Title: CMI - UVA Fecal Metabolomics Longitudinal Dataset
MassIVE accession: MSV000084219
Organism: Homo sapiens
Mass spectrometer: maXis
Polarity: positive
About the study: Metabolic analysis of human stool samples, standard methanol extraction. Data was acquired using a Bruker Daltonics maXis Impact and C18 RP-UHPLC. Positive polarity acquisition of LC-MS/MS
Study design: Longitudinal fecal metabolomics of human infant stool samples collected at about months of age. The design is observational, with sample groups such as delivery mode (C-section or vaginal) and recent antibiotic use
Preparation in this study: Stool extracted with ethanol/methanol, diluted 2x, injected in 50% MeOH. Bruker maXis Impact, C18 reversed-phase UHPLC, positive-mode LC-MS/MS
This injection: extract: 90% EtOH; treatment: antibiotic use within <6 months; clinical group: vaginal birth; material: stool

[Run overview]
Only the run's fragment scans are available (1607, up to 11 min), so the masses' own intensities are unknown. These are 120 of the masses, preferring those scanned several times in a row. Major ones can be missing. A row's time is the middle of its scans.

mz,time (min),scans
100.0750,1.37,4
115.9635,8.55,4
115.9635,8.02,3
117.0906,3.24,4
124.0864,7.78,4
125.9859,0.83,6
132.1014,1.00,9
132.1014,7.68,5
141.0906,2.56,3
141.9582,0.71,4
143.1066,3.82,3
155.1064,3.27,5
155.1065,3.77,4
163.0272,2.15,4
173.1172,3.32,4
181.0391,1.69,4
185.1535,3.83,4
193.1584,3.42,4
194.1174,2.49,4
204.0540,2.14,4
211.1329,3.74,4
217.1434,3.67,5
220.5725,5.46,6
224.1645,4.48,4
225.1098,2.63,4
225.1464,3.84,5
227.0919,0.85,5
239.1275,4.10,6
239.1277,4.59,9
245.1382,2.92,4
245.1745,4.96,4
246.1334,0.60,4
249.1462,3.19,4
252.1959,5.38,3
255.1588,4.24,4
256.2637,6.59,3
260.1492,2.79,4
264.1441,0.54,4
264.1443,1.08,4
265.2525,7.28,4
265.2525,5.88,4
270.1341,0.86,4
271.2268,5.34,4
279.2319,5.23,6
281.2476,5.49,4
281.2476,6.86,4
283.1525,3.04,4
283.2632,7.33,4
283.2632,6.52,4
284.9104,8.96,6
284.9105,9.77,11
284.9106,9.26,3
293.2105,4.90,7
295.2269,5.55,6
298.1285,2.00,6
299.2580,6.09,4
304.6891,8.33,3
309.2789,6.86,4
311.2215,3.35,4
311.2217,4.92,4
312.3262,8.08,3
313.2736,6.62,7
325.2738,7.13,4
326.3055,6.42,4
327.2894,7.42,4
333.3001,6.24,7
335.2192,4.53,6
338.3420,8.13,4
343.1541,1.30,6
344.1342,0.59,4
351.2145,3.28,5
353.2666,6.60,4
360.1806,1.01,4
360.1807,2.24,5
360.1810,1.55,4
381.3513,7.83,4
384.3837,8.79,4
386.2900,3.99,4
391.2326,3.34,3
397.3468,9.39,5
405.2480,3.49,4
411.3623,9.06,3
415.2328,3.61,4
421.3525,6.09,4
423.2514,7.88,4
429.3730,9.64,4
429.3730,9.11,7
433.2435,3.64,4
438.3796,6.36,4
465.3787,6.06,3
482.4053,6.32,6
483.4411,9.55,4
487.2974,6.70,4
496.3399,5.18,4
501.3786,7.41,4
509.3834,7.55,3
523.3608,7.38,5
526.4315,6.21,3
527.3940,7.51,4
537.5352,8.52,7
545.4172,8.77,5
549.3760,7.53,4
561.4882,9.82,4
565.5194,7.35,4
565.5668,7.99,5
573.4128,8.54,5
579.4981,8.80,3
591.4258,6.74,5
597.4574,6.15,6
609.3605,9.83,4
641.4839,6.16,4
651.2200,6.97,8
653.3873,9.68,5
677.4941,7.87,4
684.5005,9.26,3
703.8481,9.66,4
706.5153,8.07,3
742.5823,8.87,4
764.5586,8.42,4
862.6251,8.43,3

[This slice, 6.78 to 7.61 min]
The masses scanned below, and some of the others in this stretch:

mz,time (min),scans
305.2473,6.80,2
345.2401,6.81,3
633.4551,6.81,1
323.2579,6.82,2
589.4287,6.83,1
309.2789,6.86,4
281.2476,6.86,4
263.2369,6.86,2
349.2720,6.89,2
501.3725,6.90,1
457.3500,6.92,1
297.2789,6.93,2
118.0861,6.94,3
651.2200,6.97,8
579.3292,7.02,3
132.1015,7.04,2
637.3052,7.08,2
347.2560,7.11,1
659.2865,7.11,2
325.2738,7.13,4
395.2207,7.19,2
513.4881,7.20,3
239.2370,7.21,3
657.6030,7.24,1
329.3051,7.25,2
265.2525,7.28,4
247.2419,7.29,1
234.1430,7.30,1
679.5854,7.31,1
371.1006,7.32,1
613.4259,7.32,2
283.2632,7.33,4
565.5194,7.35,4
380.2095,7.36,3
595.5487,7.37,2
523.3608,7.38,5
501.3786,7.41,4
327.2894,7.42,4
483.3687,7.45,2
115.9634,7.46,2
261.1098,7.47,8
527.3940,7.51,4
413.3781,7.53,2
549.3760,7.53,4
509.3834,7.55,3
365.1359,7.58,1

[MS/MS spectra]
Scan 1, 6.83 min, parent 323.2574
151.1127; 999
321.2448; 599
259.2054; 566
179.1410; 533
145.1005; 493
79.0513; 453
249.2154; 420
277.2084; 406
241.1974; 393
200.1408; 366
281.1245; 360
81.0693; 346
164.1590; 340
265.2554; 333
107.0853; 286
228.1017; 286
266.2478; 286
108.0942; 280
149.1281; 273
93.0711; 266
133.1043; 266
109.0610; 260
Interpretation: Tentative composition C20H35O3+. Much of the strong signal is not assigned to this ion.

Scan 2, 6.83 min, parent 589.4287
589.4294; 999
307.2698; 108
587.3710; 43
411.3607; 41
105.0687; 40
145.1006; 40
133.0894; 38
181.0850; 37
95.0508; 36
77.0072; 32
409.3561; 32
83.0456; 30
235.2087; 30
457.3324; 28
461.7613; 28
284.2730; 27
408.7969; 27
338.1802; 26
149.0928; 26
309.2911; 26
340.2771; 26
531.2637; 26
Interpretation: Low-mass fragments fit 145.1006 C11H13+.

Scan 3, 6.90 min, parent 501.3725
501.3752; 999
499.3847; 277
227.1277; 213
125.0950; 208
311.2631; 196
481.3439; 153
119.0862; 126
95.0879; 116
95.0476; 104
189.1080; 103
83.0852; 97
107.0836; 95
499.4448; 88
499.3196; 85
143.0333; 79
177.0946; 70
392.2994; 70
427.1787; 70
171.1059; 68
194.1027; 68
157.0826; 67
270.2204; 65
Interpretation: Low-mass fragments fit 143.0333 C6H7O4+, 83.0852 C6H11+.

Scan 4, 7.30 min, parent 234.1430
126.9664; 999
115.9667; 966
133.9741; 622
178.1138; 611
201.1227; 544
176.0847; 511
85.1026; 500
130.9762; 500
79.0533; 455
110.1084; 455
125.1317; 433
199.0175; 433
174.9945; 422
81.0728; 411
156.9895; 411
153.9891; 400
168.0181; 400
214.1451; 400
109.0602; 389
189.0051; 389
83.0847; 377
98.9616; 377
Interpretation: No annotation.

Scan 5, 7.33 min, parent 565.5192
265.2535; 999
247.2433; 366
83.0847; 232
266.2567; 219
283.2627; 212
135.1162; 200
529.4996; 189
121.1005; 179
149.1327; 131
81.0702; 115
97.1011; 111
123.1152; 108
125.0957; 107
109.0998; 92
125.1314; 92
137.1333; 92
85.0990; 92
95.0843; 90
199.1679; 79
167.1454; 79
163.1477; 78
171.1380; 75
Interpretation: The ion is C36H69O4+. This scan alone may not settle the call.

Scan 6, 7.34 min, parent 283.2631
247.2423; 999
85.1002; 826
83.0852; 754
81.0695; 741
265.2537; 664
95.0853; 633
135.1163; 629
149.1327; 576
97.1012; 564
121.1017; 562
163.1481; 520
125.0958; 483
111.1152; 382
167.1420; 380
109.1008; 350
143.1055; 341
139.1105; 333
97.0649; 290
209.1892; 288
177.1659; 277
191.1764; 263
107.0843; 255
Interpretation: The ion is C18H35O2+. May be an in-source fragment.
Peak formulas, by exact mass:
- 209.1892 C14H25O+ (C4H10O lost)
- 167.1420 C11H19O+ (C7H16O lost)
- 149.1327 C11H17+
- 143.1055 C8H15O2+ (C10H20 lost)
- 139.1105 C9H15O+ (C9H20O lost)
- 135.1163 C10H15+
- 125.0958 C8H13O+ (C10H22O lost)
- 109.1008 C8H13+ (C10H22O2 lost)
- 107.0843 C8H11+
- 97.1012 C7H13+ (C11H22O2 lost)
- 97.0649 C6H9O+ (C12H26O lost)
- 95.0853 C7H11+ (C11H24O2 lost)
- 85.1002 C6H13+ (C12H22O2 lost)
- 83.0852 C6H11+
- 81.0695 C6H9+

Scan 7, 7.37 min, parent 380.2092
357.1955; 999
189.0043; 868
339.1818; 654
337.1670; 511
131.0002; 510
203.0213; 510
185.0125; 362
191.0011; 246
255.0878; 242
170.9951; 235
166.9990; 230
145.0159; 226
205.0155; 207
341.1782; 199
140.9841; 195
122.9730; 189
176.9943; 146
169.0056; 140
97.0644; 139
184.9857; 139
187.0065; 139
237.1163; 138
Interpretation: Reads as metal adduct ion.

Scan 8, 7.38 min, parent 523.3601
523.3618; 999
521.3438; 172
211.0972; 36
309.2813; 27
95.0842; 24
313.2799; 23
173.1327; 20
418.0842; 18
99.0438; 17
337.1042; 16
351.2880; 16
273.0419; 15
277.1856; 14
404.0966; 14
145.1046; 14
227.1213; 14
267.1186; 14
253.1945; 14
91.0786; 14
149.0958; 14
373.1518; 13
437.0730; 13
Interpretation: Low-mass fragments fit 149.0958 C10H13O+, 99.0438 C5H7O2+.

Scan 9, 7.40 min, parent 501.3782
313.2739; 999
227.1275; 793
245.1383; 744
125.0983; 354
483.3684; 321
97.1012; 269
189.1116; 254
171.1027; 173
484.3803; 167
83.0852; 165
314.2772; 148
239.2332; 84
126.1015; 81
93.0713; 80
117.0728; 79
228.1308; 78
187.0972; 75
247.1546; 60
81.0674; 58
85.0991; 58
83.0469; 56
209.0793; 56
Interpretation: The ion is C28H53O7+. Class: Glycerolipids. This scan alone may not settle the call.
Peak formulas, by exact mass:
- 245.1383 C12H21O5+
- 227.1275 C12H19O4+
- 209.0793 C11H13O4+
- 189.1116 C9H17O4+
- 97.1012 C7H13+
- 83.0852 C6H11+

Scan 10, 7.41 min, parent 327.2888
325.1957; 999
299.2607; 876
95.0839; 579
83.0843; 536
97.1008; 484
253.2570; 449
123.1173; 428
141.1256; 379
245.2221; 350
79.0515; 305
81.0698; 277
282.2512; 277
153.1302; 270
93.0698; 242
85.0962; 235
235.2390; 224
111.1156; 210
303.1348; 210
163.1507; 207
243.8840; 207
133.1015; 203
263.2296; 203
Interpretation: Tentative composition C20H39O3+. Much of the strong signal is not assigned to this ion.

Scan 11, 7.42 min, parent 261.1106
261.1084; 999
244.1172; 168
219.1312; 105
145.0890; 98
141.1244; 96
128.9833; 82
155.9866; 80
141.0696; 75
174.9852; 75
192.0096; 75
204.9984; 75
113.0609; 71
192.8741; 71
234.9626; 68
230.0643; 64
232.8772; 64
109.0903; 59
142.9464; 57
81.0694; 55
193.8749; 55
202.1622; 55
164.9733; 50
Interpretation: Low-mass fragments fit 141.0696 C11H9+, 81.0694 C6H9+.

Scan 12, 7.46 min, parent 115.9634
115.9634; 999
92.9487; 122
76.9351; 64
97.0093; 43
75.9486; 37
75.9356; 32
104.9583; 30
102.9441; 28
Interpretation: Reads as inorganic or metal-containing ion.

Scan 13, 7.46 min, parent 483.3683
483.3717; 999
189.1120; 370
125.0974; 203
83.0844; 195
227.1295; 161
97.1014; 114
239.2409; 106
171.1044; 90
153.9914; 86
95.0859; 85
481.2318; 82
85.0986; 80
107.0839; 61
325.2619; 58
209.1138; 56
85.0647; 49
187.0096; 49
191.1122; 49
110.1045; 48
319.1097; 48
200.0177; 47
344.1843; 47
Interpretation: Low-mass fragments fit 97.1014 C7H13+, 85.0647 C5H9O+.

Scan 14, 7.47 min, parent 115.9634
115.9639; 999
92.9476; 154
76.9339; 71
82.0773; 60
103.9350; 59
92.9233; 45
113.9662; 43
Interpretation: Reads as inorganic or metal-containing ion.

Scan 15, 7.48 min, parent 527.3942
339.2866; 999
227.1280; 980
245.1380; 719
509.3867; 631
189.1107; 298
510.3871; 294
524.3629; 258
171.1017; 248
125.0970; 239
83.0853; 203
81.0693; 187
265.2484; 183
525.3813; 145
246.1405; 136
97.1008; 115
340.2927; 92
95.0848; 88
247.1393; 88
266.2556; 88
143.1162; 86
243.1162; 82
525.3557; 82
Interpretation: Tentative composition C30H55O7+. Another ion of the same compound would help confirm this.

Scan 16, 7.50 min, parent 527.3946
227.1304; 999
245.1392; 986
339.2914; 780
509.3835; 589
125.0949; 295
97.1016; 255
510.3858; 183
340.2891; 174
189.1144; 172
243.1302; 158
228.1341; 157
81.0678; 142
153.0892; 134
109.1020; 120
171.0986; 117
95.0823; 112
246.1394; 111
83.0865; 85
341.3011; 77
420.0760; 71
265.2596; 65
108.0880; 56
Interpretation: Tentative composition C30H55O7+. Another ion of the same compound would help confirm this.

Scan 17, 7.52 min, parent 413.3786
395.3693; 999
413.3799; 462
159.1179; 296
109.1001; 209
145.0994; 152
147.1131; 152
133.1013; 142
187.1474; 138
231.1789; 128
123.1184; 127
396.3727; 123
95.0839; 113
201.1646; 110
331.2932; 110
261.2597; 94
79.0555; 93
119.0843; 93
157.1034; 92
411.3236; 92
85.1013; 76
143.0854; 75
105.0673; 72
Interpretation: The ion is C29H49O+. This scan alone may not settle the call.

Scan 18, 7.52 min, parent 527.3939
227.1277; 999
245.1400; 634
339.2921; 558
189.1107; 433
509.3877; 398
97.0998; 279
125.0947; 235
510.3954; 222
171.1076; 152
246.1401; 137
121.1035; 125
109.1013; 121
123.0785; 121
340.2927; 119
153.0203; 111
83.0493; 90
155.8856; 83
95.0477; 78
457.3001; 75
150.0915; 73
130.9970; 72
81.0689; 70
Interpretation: The ion is C30H55O7+. This scan alone may not settle the call.

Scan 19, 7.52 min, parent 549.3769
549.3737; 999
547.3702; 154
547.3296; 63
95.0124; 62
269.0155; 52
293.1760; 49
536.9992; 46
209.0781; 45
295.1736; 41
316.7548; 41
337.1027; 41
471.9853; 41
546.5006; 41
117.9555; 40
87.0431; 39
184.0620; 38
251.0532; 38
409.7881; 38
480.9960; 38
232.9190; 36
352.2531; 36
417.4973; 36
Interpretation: The ion is C30H54NaO7+. Another ion of the same compound would help confirm this.

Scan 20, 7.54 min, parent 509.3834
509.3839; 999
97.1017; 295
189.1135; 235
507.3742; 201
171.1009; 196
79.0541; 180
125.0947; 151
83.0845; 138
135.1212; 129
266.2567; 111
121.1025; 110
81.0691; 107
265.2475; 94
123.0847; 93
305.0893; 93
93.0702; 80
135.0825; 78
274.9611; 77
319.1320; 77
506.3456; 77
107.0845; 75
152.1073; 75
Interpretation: Tentative composition C30H53O6+.

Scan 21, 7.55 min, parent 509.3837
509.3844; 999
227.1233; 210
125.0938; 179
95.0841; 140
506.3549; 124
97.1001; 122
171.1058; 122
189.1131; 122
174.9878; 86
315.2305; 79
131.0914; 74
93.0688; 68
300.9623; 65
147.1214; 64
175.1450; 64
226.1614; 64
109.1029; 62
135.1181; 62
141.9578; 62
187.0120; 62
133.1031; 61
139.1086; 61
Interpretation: Tentative composition C30H53O6+.

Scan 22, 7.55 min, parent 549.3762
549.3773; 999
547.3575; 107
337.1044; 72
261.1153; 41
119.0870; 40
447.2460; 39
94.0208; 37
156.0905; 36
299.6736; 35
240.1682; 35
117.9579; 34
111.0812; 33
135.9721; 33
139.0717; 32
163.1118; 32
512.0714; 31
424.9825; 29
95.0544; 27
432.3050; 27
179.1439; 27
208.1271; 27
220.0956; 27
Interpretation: No annotation.

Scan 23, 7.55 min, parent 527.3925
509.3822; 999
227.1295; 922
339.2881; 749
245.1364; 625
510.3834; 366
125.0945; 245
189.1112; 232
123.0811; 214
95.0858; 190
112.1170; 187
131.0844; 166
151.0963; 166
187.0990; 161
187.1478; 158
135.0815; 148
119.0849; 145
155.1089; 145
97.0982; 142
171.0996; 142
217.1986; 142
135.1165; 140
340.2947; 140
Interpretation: Low-mass fragments fit 135.1165 C10H15+, 131.0844 C10H11+, 119.0849 C9H11+.

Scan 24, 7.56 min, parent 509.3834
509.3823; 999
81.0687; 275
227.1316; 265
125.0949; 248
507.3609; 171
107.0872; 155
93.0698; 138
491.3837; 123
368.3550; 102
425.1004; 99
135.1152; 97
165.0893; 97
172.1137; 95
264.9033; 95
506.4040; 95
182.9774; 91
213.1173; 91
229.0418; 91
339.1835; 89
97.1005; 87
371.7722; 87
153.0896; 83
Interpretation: Tentative composition C30H53O6+.

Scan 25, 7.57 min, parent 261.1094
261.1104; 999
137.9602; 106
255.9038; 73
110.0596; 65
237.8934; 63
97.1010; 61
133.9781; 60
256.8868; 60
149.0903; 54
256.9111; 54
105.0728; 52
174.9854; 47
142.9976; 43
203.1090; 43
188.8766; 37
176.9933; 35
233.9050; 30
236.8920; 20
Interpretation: Low-mass fragments fit 110.0596 C6H8NO+, 97.1010 C7H13+.

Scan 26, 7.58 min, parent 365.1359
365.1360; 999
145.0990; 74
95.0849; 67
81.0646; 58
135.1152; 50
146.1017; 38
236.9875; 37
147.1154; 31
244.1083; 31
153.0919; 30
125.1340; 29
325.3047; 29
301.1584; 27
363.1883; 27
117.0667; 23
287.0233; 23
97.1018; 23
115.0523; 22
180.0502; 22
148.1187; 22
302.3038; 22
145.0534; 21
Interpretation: Tentative composition C20H22NaO5+.

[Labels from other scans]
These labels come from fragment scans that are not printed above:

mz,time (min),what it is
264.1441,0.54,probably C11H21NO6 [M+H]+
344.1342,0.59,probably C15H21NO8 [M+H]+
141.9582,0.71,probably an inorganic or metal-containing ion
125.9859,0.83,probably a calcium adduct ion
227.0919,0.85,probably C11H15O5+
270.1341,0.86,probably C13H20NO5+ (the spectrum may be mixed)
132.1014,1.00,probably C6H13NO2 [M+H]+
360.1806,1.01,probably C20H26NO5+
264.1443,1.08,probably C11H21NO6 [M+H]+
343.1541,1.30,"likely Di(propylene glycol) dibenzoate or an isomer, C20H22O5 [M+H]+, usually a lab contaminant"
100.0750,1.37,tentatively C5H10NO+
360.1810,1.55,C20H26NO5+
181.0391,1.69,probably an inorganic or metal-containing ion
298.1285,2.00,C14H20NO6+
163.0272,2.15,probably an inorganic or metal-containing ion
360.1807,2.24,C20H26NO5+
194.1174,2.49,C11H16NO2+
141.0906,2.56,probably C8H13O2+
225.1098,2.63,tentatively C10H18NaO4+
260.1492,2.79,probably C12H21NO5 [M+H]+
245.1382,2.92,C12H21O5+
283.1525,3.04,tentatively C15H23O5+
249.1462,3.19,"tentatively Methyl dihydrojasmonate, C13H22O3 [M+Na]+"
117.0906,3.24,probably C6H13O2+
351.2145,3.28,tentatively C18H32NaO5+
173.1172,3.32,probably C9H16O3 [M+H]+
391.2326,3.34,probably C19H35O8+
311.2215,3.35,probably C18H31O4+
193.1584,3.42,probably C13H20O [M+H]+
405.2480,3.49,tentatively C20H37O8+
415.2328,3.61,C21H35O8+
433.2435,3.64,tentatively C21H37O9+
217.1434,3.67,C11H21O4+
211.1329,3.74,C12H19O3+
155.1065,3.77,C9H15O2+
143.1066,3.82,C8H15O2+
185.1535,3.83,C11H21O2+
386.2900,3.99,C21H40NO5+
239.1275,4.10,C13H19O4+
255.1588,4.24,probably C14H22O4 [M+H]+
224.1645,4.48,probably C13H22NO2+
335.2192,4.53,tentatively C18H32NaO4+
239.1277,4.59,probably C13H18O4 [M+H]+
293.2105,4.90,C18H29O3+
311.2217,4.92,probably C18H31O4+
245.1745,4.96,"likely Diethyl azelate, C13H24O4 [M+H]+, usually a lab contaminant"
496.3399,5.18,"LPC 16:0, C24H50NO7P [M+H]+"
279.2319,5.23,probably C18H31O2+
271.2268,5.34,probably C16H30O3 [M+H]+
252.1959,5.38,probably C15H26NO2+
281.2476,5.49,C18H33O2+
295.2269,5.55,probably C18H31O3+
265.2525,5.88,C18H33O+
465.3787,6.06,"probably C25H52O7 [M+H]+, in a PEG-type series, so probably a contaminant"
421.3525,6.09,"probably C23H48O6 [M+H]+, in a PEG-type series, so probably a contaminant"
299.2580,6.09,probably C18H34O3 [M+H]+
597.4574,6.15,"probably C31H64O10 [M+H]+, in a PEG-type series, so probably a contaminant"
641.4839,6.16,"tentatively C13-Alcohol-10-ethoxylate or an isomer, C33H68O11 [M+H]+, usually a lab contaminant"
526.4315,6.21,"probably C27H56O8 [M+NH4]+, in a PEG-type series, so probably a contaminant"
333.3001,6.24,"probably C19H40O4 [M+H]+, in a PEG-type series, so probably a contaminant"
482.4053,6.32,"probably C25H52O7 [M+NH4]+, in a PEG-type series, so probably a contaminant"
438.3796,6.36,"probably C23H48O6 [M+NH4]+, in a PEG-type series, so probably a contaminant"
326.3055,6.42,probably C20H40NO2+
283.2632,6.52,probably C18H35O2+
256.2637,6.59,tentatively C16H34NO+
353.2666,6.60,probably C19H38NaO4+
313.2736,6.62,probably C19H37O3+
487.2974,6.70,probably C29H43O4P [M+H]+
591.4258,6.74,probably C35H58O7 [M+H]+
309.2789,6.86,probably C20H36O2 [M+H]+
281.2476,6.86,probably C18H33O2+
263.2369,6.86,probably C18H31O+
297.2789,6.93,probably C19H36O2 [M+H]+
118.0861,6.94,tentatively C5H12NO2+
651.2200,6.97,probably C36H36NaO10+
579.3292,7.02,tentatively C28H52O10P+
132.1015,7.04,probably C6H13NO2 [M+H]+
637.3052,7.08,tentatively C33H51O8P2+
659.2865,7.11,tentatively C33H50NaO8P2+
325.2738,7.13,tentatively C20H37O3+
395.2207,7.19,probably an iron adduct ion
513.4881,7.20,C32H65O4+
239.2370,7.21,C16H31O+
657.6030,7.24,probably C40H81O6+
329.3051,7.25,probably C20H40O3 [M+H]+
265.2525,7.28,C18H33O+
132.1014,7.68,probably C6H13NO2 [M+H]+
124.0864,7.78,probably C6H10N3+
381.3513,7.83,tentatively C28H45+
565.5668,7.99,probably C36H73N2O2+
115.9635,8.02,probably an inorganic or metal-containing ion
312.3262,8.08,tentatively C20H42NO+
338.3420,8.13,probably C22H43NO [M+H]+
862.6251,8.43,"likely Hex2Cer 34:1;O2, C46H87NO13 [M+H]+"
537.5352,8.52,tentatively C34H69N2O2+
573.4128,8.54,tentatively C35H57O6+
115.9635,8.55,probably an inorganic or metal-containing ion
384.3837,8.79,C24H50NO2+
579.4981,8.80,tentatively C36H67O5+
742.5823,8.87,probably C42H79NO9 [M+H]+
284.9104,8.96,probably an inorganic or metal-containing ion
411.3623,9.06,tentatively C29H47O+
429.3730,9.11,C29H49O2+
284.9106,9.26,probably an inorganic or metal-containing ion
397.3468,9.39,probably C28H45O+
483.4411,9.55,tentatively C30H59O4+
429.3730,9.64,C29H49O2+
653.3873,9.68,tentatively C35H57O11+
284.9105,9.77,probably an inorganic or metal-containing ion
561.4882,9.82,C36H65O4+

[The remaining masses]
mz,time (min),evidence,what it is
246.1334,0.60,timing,probably [M+H-H2O]+ of the molecule that gives 264.1441 (C11H21NO6)
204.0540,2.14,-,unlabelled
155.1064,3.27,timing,probably [M+H-H2O]+ of the molecule that gives 173.1172 (C9H16O3)
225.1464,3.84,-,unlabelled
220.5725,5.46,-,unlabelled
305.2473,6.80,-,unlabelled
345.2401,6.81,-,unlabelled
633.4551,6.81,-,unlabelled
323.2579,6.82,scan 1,tentatively C20H35O3+ (the spectrum may be mixed)
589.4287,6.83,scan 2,unlabelled
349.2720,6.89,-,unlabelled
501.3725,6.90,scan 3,unlabelled
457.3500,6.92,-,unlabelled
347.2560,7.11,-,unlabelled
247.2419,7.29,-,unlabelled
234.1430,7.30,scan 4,unlabelled
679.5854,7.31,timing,probably [2M+Na]+ of the molecule that gives 329.3051 (C20H40O3)
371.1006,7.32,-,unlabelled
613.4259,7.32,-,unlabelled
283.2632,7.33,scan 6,C18H35O2+
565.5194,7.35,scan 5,probably C36H69O4+
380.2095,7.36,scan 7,probably a metal adduct ion
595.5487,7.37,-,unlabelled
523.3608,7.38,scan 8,unlabelled
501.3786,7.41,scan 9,probably C28H53O7+
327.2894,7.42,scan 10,tentatively C20H39O3+ (the spectrum may be mixed)
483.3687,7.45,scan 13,unlabelled
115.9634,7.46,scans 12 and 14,probably an inorganic or metal-containing ion
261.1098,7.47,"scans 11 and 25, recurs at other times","unlabelled (perhaps background, or a peak's tail)"
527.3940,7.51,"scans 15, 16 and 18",tentatively C30H55O7+
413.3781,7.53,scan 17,probably C29H49O+
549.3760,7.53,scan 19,probably C30H54NaO7+
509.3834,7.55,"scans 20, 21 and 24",tentatively C30H53O6+
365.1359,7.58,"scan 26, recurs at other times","tentatively C20H22NaO5+ (perhaps background, or a peak's tail)"
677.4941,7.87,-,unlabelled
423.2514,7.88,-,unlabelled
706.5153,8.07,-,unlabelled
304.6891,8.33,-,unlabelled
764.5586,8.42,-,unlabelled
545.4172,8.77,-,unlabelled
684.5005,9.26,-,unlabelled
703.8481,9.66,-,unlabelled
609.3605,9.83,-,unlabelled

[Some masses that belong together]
- At 0.54 min, 2 masses probably come from one molecule, C11H21NO6: 264.1441 [M+H]+ and 246.1334 [M+H-H2O]+.
- At 3.32 min, 2 masses probably come from one molecule, C9H16O3: 173.1172 [M+H]+ and 155.1064 [M+H-H2O]+.
- At 7.25 min, 2 masses probably come from one molecule, C20H40O3: 329.3051 [M+H]+ and 679.5854 [2M+Na]+.